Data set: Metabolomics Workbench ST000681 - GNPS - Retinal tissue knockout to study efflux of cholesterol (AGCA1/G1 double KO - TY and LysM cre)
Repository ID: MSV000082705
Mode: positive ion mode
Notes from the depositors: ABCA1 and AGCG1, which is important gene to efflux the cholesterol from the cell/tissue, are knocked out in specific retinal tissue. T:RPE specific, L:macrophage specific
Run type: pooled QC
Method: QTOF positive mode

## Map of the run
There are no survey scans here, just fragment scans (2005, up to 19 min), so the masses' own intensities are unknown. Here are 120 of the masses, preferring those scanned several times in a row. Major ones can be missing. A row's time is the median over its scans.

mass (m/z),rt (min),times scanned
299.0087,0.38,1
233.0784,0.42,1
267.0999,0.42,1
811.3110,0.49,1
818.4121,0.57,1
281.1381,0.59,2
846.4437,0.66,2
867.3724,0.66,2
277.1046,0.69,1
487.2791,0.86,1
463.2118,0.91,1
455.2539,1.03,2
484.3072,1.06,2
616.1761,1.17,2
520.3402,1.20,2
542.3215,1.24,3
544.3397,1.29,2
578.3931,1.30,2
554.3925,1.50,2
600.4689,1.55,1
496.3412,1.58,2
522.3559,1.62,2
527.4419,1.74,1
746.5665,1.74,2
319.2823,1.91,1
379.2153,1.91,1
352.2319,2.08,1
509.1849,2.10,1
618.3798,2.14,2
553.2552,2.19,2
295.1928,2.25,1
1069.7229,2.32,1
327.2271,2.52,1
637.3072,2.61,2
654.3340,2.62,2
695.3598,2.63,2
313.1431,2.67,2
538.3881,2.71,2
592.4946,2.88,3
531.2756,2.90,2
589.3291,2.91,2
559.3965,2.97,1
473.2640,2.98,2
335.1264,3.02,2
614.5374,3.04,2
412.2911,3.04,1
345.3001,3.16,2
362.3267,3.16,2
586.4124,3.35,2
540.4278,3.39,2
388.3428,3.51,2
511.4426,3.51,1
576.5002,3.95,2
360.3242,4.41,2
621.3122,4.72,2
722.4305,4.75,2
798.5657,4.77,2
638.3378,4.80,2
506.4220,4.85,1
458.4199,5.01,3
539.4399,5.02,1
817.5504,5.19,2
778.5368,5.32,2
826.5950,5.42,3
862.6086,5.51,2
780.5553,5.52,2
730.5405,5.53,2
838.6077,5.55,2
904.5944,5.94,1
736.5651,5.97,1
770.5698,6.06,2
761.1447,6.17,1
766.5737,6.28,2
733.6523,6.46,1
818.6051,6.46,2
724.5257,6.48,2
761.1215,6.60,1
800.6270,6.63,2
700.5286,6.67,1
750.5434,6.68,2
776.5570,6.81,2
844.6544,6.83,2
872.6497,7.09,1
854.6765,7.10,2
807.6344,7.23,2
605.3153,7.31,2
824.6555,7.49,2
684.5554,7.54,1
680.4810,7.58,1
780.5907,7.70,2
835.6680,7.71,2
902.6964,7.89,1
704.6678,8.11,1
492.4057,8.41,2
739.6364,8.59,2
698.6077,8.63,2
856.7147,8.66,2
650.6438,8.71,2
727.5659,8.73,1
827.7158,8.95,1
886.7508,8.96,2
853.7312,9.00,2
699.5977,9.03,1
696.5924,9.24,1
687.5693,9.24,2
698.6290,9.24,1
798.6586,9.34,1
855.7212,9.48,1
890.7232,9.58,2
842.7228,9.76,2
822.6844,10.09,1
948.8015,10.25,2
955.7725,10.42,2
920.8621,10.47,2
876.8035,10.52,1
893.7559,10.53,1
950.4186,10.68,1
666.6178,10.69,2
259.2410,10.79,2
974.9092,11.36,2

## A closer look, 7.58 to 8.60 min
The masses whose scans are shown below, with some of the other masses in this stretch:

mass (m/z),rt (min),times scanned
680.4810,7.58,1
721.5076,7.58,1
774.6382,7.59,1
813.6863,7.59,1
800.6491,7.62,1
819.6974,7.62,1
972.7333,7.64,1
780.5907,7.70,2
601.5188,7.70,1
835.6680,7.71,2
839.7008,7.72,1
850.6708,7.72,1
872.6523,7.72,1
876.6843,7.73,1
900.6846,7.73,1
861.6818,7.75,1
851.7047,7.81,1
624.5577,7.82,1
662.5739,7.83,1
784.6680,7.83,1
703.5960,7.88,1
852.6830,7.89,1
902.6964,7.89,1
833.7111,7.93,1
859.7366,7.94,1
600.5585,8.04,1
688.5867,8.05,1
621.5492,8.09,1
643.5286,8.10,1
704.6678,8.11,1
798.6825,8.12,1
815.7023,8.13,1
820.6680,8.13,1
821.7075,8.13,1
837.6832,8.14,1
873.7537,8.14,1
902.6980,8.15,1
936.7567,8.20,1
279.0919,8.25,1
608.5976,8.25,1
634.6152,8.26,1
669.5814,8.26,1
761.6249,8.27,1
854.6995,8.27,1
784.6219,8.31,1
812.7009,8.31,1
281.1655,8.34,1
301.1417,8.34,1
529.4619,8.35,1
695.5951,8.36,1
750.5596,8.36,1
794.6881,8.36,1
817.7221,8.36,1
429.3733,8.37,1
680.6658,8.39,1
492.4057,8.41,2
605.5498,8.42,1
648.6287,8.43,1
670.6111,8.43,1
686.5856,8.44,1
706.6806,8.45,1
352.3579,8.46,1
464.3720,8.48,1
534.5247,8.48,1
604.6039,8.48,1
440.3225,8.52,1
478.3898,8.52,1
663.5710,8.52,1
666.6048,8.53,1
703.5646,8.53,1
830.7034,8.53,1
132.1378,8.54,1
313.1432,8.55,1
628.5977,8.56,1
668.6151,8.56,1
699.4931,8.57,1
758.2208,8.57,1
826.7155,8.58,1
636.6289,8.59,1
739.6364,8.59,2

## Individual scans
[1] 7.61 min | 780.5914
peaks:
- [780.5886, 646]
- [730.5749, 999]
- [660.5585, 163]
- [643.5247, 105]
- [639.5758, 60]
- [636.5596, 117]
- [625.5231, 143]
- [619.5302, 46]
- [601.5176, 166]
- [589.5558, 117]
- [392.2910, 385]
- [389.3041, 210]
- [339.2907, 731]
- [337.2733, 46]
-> Ion C45H83NO7P+, likely [M+H]+ of C45H82NO7P; structure open. Class: Glycerophospholipids.
Annotated peaks:
  780.5886 precursor
  730.5749 C41H81NO7P+ loss of C4H2
  601.5176 C39H69O4+
  589.5558 C39H73O3+
  392.2910 C20H43NO4P+
  389.3041 C25H41O3+
  339.2907 C21H39O3+
  337.2733 C21H37O3+

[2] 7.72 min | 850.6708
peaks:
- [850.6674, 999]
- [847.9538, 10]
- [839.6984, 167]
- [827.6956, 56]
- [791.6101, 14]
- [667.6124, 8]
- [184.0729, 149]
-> [M+H]+ of PC O-42:5, C50H92NO7P (rule-based lipid annotation).
Annotated peaks:
  850.6674 precursor
  667.6124 C42H84O3P+
  184.0729 C5H15NO4P+

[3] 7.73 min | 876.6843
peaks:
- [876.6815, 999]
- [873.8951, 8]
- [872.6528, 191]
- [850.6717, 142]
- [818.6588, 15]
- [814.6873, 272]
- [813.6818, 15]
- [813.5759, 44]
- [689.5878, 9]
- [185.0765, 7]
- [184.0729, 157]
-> Lipid: PC O-44:6 (C52H94NO7P, [M+H]+).
Annotated peaks:
  876.6815 precursor
  850.6717 C50H93NO7P+ loss of C2H2
  184.0729 C5H15NO4P+

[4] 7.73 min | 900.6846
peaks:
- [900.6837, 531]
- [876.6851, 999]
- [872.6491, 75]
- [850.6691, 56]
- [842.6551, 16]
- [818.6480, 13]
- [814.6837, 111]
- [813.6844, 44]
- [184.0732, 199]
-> Tentative composition C54H95NO7P+.

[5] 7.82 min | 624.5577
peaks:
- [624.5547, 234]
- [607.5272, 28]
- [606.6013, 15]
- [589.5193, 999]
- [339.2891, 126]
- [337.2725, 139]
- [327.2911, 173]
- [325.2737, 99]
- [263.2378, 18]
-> Ion C38H74NO5+, likely [M+NH4]+ of C38H70O5; structure open. Class: Glycerolipids.
Annotated peaks:
  624.5547 precursor
  589.5193 C38H69O4+ loss of H2O + NH3
  339.2891 C21H39O3+
  337.2725 C21H37O3+
  325.2737 C20H37O3+

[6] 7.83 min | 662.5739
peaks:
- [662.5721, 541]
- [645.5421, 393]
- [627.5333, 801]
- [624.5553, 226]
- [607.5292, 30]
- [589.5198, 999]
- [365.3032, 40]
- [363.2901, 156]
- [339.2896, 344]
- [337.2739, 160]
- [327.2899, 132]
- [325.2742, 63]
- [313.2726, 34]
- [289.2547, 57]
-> The ion is C41H76NO5+. Class: Glycerolipids.
Annotated peaks:
  662.5721 precursor
  645.5421 C41H73O5+ loss of NH3
  627.5333 C41H71O4+ loss of H2O + NH3
  624.5553 C38H74NO5+ loss of C3H2
  589.5198 C38H69O4+ loss of C3H7NO
  365.3032 C23H41O3+
  363.2901 C23H39O3+
  339.2896 C21H39O3+
  337.2739 C21H37O3+
  327.2899 C20H39O3+
  325.2742 C20H37O3+

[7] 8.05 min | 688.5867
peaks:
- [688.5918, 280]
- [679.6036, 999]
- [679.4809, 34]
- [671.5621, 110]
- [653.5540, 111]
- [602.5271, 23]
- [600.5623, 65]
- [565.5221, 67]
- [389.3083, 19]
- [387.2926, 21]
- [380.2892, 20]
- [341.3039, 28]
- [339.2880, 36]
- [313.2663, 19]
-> Tentative composition C43H78NO5+. Much of the strong signal is not assigned to this ion.

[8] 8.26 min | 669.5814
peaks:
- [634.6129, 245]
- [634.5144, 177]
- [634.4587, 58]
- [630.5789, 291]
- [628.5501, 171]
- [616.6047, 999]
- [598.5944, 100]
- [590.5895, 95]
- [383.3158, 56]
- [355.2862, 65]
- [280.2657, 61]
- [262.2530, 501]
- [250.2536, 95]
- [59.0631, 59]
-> Tentative composition C39H77N2O6+. This ion alone may not settle the call. Much of the strong signal is not assigned to this ion.

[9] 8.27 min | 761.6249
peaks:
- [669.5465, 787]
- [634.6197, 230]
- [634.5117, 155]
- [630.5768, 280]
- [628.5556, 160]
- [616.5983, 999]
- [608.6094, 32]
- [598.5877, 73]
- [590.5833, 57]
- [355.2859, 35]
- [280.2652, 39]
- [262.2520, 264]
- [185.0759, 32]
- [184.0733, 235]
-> Tentatively the lipid HexCer 36:1;O3 (C42H81NO9, [M+NH4]+).
Annotated peaks:
  628.5556 C40H72N2O3+•
  616.5983 C41H78NO2+
  590.5833 C39H76NO2+
  262.2520 C18H32N+

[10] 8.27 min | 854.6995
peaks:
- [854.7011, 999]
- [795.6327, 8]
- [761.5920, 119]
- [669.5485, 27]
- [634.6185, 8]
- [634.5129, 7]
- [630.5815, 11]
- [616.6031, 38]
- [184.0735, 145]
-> Tentatively the lipid PC O-42:3 (C50H96NO7P, [M+H]+).
Annotated peaks:
  854.7011 precursor
  634.5129 C35H73NO6P+
  630.5815 C41H76NO3+
  616.6031 C41H78NO2+
  184.0735 C5H15NO4P+

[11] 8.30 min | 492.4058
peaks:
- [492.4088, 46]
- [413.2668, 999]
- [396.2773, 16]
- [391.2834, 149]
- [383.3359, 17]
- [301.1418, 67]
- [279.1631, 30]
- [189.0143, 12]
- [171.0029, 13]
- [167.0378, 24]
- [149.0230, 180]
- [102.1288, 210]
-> Tentative composition C30H54NO4+. The call may need more than this one scan. Much of the strong signal is not assigned to this ion.

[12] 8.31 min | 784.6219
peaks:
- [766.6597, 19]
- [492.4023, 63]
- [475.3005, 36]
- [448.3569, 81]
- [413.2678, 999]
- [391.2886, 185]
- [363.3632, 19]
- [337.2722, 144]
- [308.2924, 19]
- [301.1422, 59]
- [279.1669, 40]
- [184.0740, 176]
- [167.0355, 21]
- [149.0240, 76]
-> Tentatively the lipid PE 40:1 (C45H88NO8P, [M+H-H2O]+).
Annotated peaks:
  492.4023 C30H54NO4+
  448.3569 C24H51NO4P+
  391.2886 C27H37NO+•
  337.2722 C21H37O3+
  184.0740 C5H15NO4P+
  149.0240 C8H5O3+

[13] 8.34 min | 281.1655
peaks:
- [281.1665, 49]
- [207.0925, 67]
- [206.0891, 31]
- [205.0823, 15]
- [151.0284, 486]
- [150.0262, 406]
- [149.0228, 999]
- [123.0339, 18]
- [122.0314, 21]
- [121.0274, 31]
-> Tentative composition C16H23O4+. The selected precursor is its M+2 isotope peak.

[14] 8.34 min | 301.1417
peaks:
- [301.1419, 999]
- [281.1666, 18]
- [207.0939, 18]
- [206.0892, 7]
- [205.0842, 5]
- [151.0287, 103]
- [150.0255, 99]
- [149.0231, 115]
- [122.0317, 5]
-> Ion C16H22NaO4+, likely [M+Na]+ of C16H22O4; structure open.

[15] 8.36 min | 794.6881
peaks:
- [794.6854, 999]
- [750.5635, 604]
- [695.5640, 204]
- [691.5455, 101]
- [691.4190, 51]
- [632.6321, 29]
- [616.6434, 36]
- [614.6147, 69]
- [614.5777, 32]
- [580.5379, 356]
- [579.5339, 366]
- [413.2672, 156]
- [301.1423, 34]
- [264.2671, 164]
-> Tentative composition C48H92NO7+.

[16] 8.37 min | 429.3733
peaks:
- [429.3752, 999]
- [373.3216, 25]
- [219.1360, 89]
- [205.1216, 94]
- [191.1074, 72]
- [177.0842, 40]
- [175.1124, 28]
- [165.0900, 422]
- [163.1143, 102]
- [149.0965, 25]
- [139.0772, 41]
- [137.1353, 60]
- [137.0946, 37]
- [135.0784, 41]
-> The ion is C29H49O2+. A better scan would help confirm this.
Annotated peaks:
  429.3752 precursor
  205.1216 C13H17O2+
  191.1074 C12H15O2+
  175.1124 C12H15O+
  165.0900 C10H13O2+
  149.0965 C10H13O+

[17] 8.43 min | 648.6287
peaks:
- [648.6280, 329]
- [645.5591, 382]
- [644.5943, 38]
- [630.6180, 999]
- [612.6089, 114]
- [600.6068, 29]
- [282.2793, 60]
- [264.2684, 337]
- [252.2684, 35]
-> Level 3: Cer 18:1;O2/24:1 | C42H81NO3 | [M+H]+.
Annotated peaks:
  648.6280 precursor
  630.6180 C42H80NO2+ loss of H2O
  612.6089 C42H78NO+ loss of 2 H2O
  282.2793 C18H36NO+
  264.2684 C18H34N+

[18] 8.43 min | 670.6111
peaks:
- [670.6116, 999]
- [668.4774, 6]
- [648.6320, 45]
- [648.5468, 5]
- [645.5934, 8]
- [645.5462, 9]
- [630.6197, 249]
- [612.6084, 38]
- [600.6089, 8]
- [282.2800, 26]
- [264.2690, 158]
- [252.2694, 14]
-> Elutes with scan 17, and the two masses fit one molecule, C42H81NO3, as [M+H]+ there and [M+Na]+ here. Tentatively the lipid Cer 42:2;O2 (C42H81NO3, [M+Na]+).
Annotated peaks:
  670.6116 precursor
  630.6197 C42H80NO2+ loss of HNaO
  282.2800 C18H36NO+
  264.2690 C18H34N+
  252.2694 C17H34N+

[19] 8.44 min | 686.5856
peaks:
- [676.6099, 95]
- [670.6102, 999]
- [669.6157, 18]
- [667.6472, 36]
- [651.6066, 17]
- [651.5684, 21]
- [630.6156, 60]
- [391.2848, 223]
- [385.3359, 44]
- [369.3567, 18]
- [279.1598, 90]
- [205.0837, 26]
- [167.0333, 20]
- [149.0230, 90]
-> Comes out with scan 17, and the two masses fit one molecule, C42H81NO3, as [M+H]+ there and [M+K]+ here. That would make the ion C42H81KNO3+.

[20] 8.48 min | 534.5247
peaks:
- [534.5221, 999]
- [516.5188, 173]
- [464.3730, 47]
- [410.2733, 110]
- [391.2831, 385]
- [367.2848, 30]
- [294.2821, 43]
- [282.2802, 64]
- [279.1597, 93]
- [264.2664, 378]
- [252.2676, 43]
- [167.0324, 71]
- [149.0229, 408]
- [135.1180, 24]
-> Tentative composition C35H68NO2+.

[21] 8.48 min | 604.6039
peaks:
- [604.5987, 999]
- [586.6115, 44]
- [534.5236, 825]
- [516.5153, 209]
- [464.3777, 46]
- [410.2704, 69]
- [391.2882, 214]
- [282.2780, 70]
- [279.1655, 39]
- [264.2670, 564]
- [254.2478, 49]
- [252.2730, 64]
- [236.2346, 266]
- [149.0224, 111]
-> Tentative composition C40H78NO2+. A better scan would help confirm this.
Annotated peaks:
  604.5987 precursor
  534.5236 C35H68NO2+ loss of C5H10
  516.5153 C35H66NO+ loss of C5H12O
  282.2780 C18H36NO+
  264.2670 C18H34N+
  254.2478 C16H32NO+

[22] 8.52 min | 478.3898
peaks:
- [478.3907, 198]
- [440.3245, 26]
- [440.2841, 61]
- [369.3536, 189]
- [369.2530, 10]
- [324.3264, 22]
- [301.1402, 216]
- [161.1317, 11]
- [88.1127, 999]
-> Tentative composition C29H52NO4+. A better scan would help confirm this.
Annotated peaks:
  478.3907 precursor
  369.3536 C27H45+
  88.1127 C5H14N+

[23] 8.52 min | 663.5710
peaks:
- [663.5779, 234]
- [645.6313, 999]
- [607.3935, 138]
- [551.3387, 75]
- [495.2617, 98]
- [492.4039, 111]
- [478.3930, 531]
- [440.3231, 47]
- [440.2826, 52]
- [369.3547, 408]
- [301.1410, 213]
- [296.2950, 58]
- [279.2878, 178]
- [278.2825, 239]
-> Tentative composition C45H75O3+. A better scan would help confirm this. Much of the strong signal is not assigned to this ion.

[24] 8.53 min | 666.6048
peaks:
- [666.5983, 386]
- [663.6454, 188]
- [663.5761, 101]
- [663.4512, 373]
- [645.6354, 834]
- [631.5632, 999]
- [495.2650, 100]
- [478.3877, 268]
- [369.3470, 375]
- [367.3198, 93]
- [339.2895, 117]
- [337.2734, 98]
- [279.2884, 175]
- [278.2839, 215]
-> The ion is C41H80NO5+.

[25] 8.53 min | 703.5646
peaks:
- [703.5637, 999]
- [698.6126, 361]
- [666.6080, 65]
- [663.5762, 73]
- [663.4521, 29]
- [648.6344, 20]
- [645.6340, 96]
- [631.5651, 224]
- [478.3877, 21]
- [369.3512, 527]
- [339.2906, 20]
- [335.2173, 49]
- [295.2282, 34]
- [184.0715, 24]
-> Probably CE 18:2;O2, C45H76O4, as [M+Na]+. This ion alone may not settle the call.
Annotated peaks:
  703.5637 precursor
  335.2173 C18H32NaO4+
  295.2282 C18H31O3+

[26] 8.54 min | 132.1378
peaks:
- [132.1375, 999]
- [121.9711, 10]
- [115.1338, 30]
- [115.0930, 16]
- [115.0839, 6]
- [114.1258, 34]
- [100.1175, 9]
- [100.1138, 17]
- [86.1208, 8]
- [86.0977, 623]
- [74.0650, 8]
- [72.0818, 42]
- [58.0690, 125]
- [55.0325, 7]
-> Tentative composition C7H18NO+. A better scan would help confirm this.

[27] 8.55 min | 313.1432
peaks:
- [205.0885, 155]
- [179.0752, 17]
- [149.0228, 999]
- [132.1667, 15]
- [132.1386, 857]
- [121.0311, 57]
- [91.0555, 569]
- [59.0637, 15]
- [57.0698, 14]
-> Tentative composition C19H21O4+. A better scan would help confirm this.

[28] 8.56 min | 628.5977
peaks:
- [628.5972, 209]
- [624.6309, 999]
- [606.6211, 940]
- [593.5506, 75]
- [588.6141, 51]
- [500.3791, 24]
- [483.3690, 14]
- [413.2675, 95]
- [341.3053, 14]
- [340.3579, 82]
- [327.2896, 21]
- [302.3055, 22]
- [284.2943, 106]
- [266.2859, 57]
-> Reads as inorganic or metal-containing ion.

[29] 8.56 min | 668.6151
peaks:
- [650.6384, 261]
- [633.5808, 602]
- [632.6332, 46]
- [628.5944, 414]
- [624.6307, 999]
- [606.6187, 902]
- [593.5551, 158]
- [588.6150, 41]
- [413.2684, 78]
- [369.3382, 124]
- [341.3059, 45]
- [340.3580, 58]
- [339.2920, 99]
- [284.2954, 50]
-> Candidate ion formulas, none certain: C41H82NO5+ 0.32.

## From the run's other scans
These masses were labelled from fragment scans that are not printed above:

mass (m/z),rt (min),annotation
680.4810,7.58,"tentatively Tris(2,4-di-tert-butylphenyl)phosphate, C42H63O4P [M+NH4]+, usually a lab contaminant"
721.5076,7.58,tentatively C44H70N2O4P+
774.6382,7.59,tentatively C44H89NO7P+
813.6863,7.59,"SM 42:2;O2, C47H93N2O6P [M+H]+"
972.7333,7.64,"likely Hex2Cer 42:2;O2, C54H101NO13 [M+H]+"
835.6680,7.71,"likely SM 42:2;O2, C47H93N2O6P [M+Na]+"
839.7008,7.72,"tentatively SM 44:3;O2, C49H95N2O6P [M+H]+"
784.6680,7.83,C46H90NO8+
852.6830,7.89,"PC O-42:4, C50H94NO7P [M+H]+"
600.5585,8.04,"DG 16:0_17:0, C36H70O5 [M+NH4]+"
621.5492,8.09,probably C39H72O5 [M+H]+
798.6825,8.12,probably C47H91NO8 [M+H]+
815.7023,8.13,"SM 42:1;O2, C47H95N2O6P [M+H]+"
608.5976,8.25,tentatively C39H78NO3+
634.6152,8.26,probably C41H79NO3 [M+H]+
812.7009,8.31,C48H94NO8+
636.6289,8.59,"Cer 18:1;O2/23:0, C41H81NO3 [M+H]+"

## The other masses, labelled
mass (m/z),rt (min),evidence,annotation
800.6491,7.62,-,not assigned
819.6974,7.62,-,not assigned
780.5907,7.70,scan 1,probably C45H82NO7P [M+H]+
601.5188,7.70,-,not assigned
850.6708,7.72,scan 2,"PC O-42:5, C50H92NO7P [M+H]+"
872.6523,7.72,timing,probably [M+Na]+ of the molecule that gives 850.6708 (PC O-42:5)
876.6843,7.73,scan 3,"PC O-44:6, C52H94NO7P [M+H]+"
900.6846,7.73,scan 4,tentatively C54H95NO7P+
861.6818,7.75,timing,probably [M+Na]+ of the molecule that gives 839.7008 (tentatively SM 44:3;O2)
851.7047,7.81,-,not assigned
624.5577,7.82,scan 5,probably C38H70O5 [M+NH4]+
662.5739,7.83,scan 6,C41H76NO5+
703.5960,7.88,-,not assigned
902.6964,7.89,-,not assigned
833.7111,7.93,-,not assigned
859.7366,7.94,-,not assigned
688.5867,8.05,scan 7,tentatively C43H78NO5+ (the spectrum may be mixed)
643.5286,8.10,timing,probably [M+Na]+ of the molecule that gives 621.5492 (C39H72O5)
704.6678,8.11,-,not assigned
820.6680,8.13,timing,probably [M+Na]+ of the molecule that gives 798.6825 (C47H91NO8)
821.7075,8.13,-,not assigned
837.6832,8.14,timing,probably [M+Na]+ of the molecule that gives 815.7023 (SM 42:1;O2)
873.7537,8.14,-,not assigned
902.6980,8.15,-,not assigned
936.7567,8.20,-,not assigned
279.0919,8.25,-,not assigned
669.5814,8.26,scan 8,tentatively C39H77N2O6+ (the spectrum may be mixed)
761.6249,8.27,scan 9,"tentatively HexCer 36:1;O3, C42H81NO9 [M+NH4]+"
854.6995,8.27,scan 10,"tentatively PC O-42:3, C50H96NO7P [M+H]+"
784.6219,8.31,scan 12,"tentatively PE 40:1, C45H88NO8P [M+H-H2O]+"
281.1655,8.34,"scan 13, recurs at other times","perhaps an isotope peak of C16H23O4+ (perhaps background, or a peak's tail)"
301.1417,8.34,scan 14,probably C16H22O4 [M+Na]+
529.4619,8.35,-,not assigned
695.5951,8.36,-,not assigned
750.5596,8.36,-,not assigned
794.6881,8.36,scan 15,tentatively C48H92NO7+
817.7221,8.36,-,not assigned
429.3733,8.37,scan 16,probably C29H49O2+
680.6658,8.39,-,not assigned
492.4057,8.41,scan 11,tentatively C30H54NO4+ (the spectrum may be mixed)
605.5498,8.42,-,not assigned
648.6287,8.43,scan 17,"Cer 18:1;O2/24:1, C42H81NO3 [M+H]+"
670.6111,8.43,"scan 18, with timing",probably [M+Na]+ of the molecule that gives 648.6287 (Cer 18:1;O2/24:1)
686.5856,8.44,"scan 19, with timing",probably [M+K]+ of the molecule that gives 648.6287 (Cer 18:1;O2/24:1)
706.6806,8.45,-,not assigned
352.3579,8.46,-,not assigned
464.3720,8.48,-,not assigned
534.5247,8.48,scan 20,tentatively C35H68NO2+
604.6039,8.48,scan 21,tentatively C40H78NO2+
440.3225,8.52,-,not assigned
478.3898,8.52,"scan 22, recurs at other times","tentatively C29H52NO4+ (perhaps background, or a peak's tail)"
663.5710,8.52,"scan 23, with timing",probably [M+H-H2O]+ of the molecule that gives 703.5646 (likely CE 18:2;O2)
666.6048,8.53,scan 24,probably C41H80NO5+
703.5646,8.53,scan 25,"likely CE 18:2;O2, C45H76O4 [M+Na]+"
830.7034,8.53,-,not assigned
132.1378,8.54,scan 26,tentatively C7H18NO+
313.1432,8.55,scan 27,tentatively C19H21O4+
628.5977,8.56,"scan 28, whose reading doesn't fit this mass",not assigned
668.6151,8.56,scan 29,not assigned
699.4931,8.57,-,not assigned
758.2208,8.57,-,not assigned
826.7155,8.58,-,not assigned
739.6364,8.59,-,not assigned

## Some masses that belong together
- At 7.72 min, 2 masses probably come from one molecule, tentatively SM 44:3;O2 (C49H95N2O6P): 839.7008 [M+H]+ and 861.6818 [M+Na]+.
- At 7.72 min, 2 masses probably come from one molecule, PC O-42:5 (C50H92NO7P): 850.6708 [M+H]+ and 872.6523 [M+Na]+.
- At 8.09 min, 2 masses probably come from one molecule, C39H72O5: 621.5492 [M+H]+ and 643.5286 [M+Na]+.
- At 8.12 min, 2 masses probably come from one molecule, C47H91NO8: 798.6825 [M+H]+ and 820.6680 [M+Na]+.
- At 8.13 min, 2 masses probably come from one molecule, SM 42:1;O2 (C47H95N2O6P): 815.7023 [M+H]+ and 837.6832 [M+Na]+.
- At 8.43 min, 3 masses probably come from one molecule, Cer 18:1;O2/24:1 (C42H81NO3): 648.6287 [M+H]+, 670.6111 [M+Na]+ and 686.5856 [M+K]+.
- At 8.53 min, 2 masses probably come from one molecule, likely CE 18:2;O2 (C45H76O4): 703.5646 [M+Na]+ and 663.5710 [M+H-H2O]+.